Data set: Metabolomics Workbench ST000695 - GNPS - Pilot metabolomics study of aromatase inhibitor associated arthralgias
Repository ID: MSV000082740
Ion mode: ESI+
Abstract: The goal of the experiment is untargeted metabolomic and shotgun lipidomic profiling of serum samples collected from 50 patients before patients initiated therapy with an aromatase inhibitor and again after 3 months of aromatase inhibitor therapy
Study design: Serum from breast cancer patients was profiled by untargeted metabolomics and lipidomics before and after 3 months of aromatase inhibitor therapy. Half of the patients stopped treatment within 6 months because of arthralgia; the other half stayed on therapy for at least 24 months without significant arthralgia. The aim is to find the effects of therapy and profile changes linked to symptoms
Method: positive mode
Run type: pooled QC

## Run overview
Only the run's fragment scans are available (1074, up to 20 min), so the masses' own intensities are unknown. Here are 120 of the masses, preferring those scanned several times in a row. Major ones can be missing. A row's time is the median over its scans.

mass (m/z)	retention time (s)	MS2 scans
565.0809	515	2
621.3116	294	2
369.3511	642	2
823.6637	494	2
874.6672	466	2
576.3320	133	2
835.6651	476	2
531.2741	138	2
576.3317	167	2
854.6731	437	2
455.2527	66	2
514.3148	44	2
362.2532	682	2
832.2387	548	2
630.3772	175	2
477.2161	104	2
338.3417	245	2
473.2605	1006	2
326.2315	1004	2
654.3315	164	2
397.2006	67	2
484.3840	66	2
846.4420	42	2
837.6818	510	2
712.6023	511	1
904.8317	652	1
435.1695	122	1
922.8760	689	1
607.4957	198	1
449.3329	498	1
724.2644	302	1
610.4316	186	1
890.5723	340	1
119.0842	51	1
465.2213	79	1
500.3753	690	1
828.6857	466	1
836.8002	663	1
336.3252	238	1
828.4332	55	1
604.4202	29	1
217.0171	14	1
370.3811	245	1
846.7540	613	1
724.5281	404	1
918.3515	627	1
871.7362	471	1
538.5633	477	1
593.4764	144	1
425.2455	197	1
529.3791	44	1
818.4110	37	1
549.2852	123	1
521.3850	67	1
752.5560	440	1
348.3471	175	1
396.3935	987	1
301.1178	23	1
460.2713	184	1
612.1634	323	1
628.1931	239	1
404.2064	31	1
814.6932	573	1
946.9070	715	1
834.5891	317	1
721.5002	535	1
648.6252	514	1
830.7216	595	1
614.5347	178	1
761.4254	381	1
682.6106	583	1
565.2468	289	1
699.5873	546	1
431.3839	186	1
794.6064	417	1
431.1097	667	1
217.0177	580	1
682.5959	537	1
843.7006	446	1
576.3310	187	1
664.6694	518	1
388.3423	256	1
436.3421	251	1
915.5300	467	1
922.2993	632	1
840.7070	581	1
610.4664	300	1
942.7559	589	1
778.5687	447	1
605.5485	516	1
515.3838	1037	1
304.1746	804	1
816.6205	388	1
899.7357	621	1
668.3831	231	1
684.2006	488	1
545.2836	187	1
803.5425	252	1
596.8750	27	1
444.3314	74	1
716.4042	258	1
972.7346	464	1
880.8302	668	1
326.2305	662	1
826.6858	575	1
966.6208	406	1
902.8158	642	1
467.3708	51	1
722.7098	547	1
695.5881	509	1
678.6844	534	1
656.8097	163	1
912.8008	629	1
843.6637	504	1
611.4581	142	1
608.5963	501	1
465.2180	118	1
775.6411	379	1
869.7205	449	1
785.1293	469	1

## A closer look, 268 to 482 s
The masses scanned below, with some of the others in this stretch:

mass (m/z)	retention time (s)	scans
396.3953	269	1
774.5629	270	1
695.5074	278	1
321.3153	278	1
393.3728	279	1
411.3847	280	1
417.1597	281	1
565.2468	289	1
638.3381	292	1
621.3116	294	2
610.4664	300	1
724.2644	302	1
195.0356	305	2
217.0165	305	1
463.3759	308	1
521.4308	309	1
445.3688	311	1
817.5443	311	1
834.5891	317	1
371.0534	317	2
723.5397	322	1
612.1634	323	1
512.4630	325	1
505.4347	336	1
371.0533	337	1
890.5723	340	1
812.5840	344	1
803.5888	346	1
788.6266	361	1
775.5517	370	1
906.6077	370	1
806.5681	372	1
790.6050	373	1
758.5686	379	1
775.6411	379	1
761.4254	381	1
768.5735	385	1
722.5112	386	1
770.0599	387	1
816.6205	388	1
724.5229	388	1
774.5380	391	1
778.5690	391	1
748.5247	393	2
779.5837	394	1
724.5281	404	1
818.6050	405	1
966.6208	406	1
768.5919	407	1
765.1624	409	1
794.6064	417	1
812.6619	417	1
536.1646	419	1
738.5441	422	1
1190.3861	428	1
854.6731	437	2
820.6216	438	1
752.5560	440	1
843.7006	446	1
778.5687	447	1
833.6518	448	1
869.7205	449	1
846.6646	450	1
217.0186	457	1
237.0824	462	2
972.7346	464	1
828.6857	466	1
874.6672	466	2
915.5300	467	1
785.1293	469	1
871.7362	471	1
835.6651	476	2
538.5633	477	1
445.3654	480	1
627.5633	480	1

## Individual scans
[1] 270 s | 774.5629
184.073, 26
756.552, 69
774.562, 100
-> Best ion formula, uncertain: C42H81NO9P+.
Peak assignments: 184.073 C5H15NO4P+ | 756.552 C42H79NO8P+ (H2O lost) | 774.562 C42H81NO9P+ (precursor)

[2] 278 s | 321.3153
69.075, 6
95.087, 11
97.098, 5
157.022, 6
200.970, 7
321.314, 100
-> The ion is C22H41O+. A better scan would help confirm this.

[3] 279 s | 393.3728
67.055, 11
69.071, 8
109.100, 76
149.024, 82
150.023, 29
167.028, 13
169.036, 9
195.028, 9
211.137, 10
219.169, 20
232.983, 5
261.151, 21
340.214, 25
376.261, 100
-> Small ions: 69.071 C5H9+, 67.055 C5H7+. No formula scored well. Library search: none.

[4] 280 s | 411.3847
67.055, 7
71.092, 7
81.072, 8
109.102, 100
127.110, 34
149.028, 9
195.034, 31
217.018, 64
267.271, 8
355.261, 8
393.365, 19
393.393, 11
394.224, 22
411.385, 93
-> Best ion formula, uncertain: C26H51O3+.

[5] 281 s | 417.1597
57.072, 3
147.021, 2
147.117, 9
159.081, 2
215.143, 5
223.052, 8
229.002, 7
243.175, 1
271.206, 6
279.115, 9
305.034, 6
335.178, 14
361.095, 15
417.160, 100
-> Likely CC(C)(C)c1ccc(OP2OCC3(COP(O)OC3)CO2)c(C(C)(C)C)c1 (C19H30O6P2, [M+H]+). Class: Benzene and substituted derivatives.
Peak assignments: 147.021 C5H8O3P+ | 147.117 C11H15+ | 159.081 C11H11O+ | 215.143 C15H19O+ | 229.002 C5H11O6P2+ (piece *OP1OCC2(COP(O)OC2)CO1) | 243.175 C17H23O+ | 305.034 C11H15O6P2+ | 335.178 C19H28O3P+ (H3O3P lost) | 361.095 C15H23O6P2+ (C4H8 lost) | 417.160 C19H31O6P2+ (precursor)
Possible structures for C19H30O6P2 [M+H]+ (probability): CC(C)(C)c1ccc(OP2OCC3(COP(O)OC3)CO2)c(C(C)(C)C)c1 79% | something else 21%

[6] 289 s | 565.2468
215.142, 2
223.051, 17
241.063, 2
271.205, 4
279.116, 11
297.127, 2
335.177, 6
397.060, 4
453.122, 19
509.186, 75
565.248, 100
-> Best ion formula, uncertain: C29H43O7P2+.
Peak assignments: 271.205 C19H27O+ | 397.060 C17H19O7P2+ | 453.122 C21H27O7P2+ | 509.186 C25H35O7P2+ (C4H8 lost) | 565.248 C29H43O7P2+ (precursor)

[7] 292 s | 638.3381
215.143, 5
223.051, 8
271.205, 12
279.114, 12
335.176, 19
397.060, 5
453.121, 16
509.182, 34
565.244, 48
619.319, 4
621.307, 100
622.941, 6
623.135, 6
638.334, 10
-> Best ion formula, uncertain: C33H54NO7P2+.
Peak assignments: 215.143 C15H19O+ | 271.205 C19H27O+ | 397.060 C17H19O7P2+ | 453.121 C21H27O7P2+ | 509.182 C25H35O7P2+ | 565.244 C29H43O7P2+ (C4H11N lost) | 621.307 C33H51O7P2+ (NH3 lost) | 638.334 C33H54NO7P2+ (precursor)
Possible structures for C33H50O7P2 [M+NH4]+ (probability): CC(C)(C)c1ccc(OP2OCC3(CO2)COP(=O)(Oc2ccc(C(C)(C)C)cc2C(C)(C)C)OC3)c(C(C)(C)C)c1 39% | something else 61%

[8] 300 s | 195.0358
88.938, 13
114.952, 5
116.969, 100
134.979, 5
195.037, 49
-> Likely inorganic or metal-containing ion.

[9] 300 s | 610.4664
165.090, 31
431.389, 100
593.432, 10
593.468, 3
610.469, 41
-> Tentatively Cc1c(C)c2c(c(C)c1OC1OC(CO)C(O)C(O)C1O)CCC(C)(CCCC(C)CCCC(C)CCCC(C)C)O2 or a related isomer (C35H60O7, [M+NH4]+).
Peak assignments: 165.090 C10H13O2+ | 431.389 C29H51O2+ | 610.469 C35H64NO7+ (precursor)

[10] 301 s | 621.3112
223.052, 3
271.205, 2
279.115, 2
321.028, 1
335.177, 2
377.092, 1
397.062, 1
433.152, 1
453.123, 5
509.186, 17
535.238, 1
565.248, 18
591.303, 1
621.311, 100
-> Best ion formula, uncertain: C33H51O7P2+.
Peak assignments: 223.052 C11H12O3P+ | 271.205 C19H27O+ | 321.028 C11H15O7P2+ | 377.092 C15H23O7P2+ | 397.062 C17H19O7P2+ | 433.152 C19H31O7P2+ | 453.123 C21H27O7P2+ | 509.186 C25H35O7P2+ | 535.238 C28H41O6P2+ (C5H10O lost) | 565.248 C29H43O7P2+ (C4H8 lost) | 591.303 C32H49O6P2+ (CH2O lost) | 621.311 C33H51O7P2+ (precursor)
Possible structures for C33H50O7P2 [M+H]+ (probability): CC(C)(C)c1ccc(OP2OCC3(CO2)COP(=O)(Oc2ccc(C(C)(C)C)cc2C(C)(C)C)OC3)c(C(C)(C)C)c1 39% | something else 61%

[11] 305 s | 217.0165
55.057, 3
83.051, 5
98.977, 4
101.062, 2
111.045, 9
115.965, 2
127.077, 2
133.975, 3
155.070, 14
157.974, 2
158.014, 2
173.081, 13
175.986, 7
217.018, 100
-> Small ions: 83.051 C5H7O+. No formula scored well. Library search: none.

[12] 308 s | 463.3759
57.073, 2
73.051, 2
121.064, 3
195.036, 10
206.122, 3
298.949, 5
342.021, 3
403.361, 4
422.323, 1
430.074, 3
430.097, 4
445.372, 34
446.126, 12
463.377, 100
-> Best ion formula, uncertain: C29H51O4+. Another ion of the same compound would help confirm this.
Peak assignments: 121.064 C8H9O+ | 403.361 C27H47O2+ (C2H4O2 lost) | 445.372 C29H49O3+ (H2O lost) | 463.377 C29H51O4+ (precursor)

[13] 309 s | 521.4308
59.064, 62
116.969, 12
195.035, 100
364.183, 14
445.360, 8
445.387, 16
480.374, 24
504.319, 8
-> Best ion formula, uncertain: C31H57N2O4+. Another ion of the same compound would help confirm this.

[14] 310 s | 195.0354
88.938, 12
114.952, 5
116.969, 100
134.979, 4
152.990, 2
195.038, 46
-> Likely inorganic or metal-containing ion.

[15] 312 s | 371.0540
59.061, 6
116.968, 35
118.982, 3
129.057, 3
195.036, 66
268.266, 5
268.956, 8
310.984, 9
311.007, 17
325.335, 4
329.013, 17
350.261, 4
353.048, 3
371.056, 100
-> Likely metal adduct ion. A better scan would help confirm this.

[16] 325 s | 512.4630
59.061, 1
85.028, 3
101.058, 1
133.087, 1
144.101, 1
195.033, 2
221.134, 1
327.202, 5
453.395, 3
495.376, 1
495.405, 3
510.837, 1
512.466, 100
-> Best ion formula, uncertain: C31H62NO4+.

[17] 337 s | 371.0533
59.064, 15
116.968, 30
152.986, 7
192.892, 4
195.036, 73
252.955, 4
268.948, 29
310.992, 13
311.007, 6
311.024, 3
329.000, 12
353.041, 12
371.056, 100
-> Likely metal adduct ion.

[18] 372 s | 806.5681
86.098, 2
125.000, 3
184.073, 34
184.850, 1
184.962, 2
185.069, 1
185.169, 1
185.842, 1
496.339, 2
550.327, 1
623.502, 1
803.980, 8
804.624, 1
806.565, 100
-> PC 38:6, C46H80NO8P, [M+H]+; phosphatidylcholine by its class-specific fragments. Only the total of carbons and double bonds is known.
Peak assignments: 125.000 C2H6O4P+ | 184.073 C5H15NO4P+ | 806.565 C46H81NO8P+ (precursor)

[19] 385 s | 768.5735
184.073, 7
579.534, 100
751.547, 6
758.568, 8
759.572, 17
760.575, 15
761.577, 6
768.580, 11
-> phosphatidylglycerol (or its isomer BMP); PG 34:0; C40H79O10P; [M+NH4]+. Only the total of carbons and double bonds is known.
Peak assignments: 579.534 C37H71O4+ | 751.547 C40H80O10P+ (NH3 lost) | 768.580 C40H83NO10P+ (precursor)

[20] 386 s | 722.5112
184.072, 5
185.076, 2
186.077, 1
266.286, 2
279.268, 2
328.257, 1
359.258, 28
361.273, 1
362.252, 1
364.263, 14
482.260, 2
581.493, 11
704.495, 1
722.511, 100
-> The ion is C41H73NO7P+. Class: Glycerophospholipids.
Peak assignments: 184.072 C5H15NO4P+ | 266.286 C18H36N+ | 279.268 C19H35O+ | 359.258 C23H35O3+ | 361.273 C23H37O3+ | 581.493 C39H65O3+ | 722.511 C41H73NO7P+ (precursor)

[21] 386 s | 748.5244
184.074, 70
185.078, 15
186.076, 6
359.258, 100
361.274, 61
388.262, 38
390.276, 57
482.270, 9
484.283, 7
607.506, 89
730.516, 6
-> The ion is C43H75NO7P+.
Peak assignments: 184.074 C5H15NO4P+ | 359.258 C23H35O3+ | 361.274 C23H37O3+ | 482.270 C25H41NO6P+ | 484.283 C25H43NO6P+ | 730.516 C43H73NO6P+ (H2O lost)

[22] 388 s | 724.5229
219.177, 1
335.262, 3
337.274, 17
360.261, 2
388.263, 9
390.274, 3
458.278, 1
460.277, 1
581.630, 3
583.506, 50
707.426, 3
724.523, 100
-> Losses from the precursor: C2H8NO4P to 583.506. No formula scored well. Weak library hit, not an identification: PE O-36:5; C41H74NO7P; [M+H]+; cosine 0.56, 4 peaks.

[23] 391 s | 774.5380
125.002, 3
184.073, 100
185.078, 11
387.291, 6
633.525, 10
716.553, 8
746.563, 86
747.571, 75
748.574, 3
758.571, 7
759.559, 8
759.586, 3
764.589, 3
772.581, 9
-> Best ion formula, uncertain: C45H77NO7P+.

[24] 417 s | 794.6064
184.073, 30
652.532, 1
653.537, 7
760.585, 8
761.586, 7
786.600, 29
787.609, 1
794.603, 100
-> Lipid: PC O-38:5 (C46H84NO7P, [M+H]+). Only the total of carbons and double bonds is known.
Peak assignments: 184.073 C5H15NO4P+ | 794.603 C46H85NO7P+ (precursor)

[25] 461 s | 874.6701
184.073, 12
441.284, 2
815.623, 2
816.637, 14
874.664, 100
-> Best ion formula, uncertain: C52H93NO7P+. A better scan would help confirm this.
Peak assignments: 184.073 C5H15NO4P+ | 874.664 C52H93NO7P+ (precursor)

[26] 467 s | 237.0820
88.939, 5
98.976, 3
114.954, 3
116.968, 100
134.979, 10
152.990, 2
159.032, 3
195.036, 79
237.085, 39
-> Likely inorganic or metal-containing ion.

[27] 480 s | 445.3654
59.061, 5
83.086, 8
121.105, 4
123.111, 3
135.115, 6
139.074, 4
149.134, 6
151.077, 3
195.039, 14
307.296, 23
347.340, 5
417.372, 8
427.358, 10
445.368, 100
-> Best ion formula, uncertain: C29H49O3+. The call may need more than this one scan.

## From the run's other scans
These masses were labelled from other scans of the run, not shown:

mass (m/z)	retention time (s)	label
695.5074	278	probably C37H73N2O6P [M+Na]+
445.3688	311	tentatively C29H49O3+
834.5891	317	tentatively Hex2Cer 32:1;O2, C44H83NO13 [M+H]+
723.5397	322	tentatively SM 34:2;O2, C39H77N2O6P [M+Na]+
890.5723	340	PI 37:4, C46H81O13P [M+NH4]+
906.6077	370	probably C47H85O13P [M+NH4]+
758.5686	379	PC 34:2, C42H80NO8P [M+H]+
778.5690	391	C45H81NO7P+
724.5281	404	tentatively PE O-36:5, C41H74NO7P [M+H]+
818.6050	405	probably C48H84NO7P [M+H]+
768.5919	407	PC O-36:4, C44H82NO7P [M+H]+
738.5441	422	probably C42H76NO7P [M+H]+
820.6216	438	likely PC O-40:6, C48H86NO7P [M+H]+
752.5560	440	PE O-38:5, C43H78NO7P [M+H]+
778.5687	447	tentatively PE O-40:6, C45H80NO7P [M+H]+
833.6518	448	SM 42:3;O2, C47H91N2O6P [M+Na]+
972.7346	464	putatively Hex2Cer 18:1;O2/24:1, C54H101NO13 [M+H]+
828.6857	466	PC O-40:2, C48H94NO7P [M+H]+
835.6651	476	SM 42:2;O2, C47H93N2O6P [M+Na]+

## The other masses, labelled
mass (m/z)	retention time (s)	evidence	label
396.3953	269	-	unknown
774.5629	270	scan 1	tentatively C42H81NO9P+
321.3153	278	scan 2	probably C22H41O+
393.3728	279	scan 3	unknown
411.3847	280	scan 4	tentatively C26H51O3+
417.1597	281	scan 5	likely CC(C)(C)c1ccc(OP2OCC3(COP(O)OC3)CO2)c(C(C)(C)C)c1, C19H30O6P2 [M+H]+, usually a lab contaminant
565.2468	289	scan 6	tentatively C29H43O7P2+
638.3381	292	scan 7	tentatively C33H54NO7P2+
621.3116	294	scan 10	tentatively C33H51O7P2+
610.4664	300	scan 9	tentatively Cc1c(C)c2c(c(C)c1OC1OC(CO)C(O)C(O)C1O)CCC(C)(CCCC(C)CCCC(C)CCCC(C)C)O2 or an isomer, C35H60O7 [M+NH4]+
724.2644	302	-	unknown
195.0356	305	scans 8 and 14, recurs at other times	probably an inorganic or metal-containing ion (perhaps background, or a peak's tail)
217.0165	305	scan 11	unknown
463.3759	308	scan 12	tentatively C29H51O4+
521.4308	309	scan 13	tentatively C31H57N2O4+
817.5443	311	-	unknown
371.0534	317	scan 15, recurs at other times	probably a metal adduct ion (perhaps background, or a peak's tail)
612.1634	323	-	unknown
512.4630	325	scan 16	tentatively C31H62NO4+
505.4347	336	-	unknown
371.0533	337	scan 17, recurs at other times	probably a metal adduct ion (perhaps background, or a peak's tail)
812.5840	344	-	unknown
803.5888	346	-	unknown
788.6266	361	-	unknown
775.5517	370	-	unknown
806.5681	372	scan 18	PC 38:6, C46H80NO8P [M+H]+
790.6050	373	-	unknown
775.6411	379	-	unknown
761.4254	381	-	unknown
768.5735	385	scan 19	PG 34:0 or its isomer BMP, C40H79O10P [M+NH4]+
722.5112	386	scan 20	C41H73NO7P+
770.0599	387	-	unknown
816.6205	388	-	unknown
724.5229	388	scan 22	unknown
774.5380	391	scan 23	tentatively C45H77NO7P+
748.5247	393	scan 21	C43H75NO7P+
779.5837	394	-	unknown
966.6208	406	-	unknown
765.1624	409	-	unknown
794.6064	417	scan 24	PC O-38:5, C46H84NO7P [M+H]+
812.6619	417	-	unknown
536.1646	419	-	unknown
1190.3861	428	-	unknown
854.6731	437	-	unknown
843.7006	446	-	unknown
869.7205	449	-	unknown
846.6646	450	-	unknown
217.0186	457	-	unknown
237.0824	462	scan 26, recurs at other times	probably an inorganic or metal-containing ion (perhaps background, or a peak's tail)
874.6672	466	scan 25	tentatively C52H93NO7P+
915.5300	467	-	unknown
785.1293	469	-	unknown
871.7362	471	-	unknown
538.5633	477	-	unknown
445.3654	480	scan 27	tentatively C29H49O3+
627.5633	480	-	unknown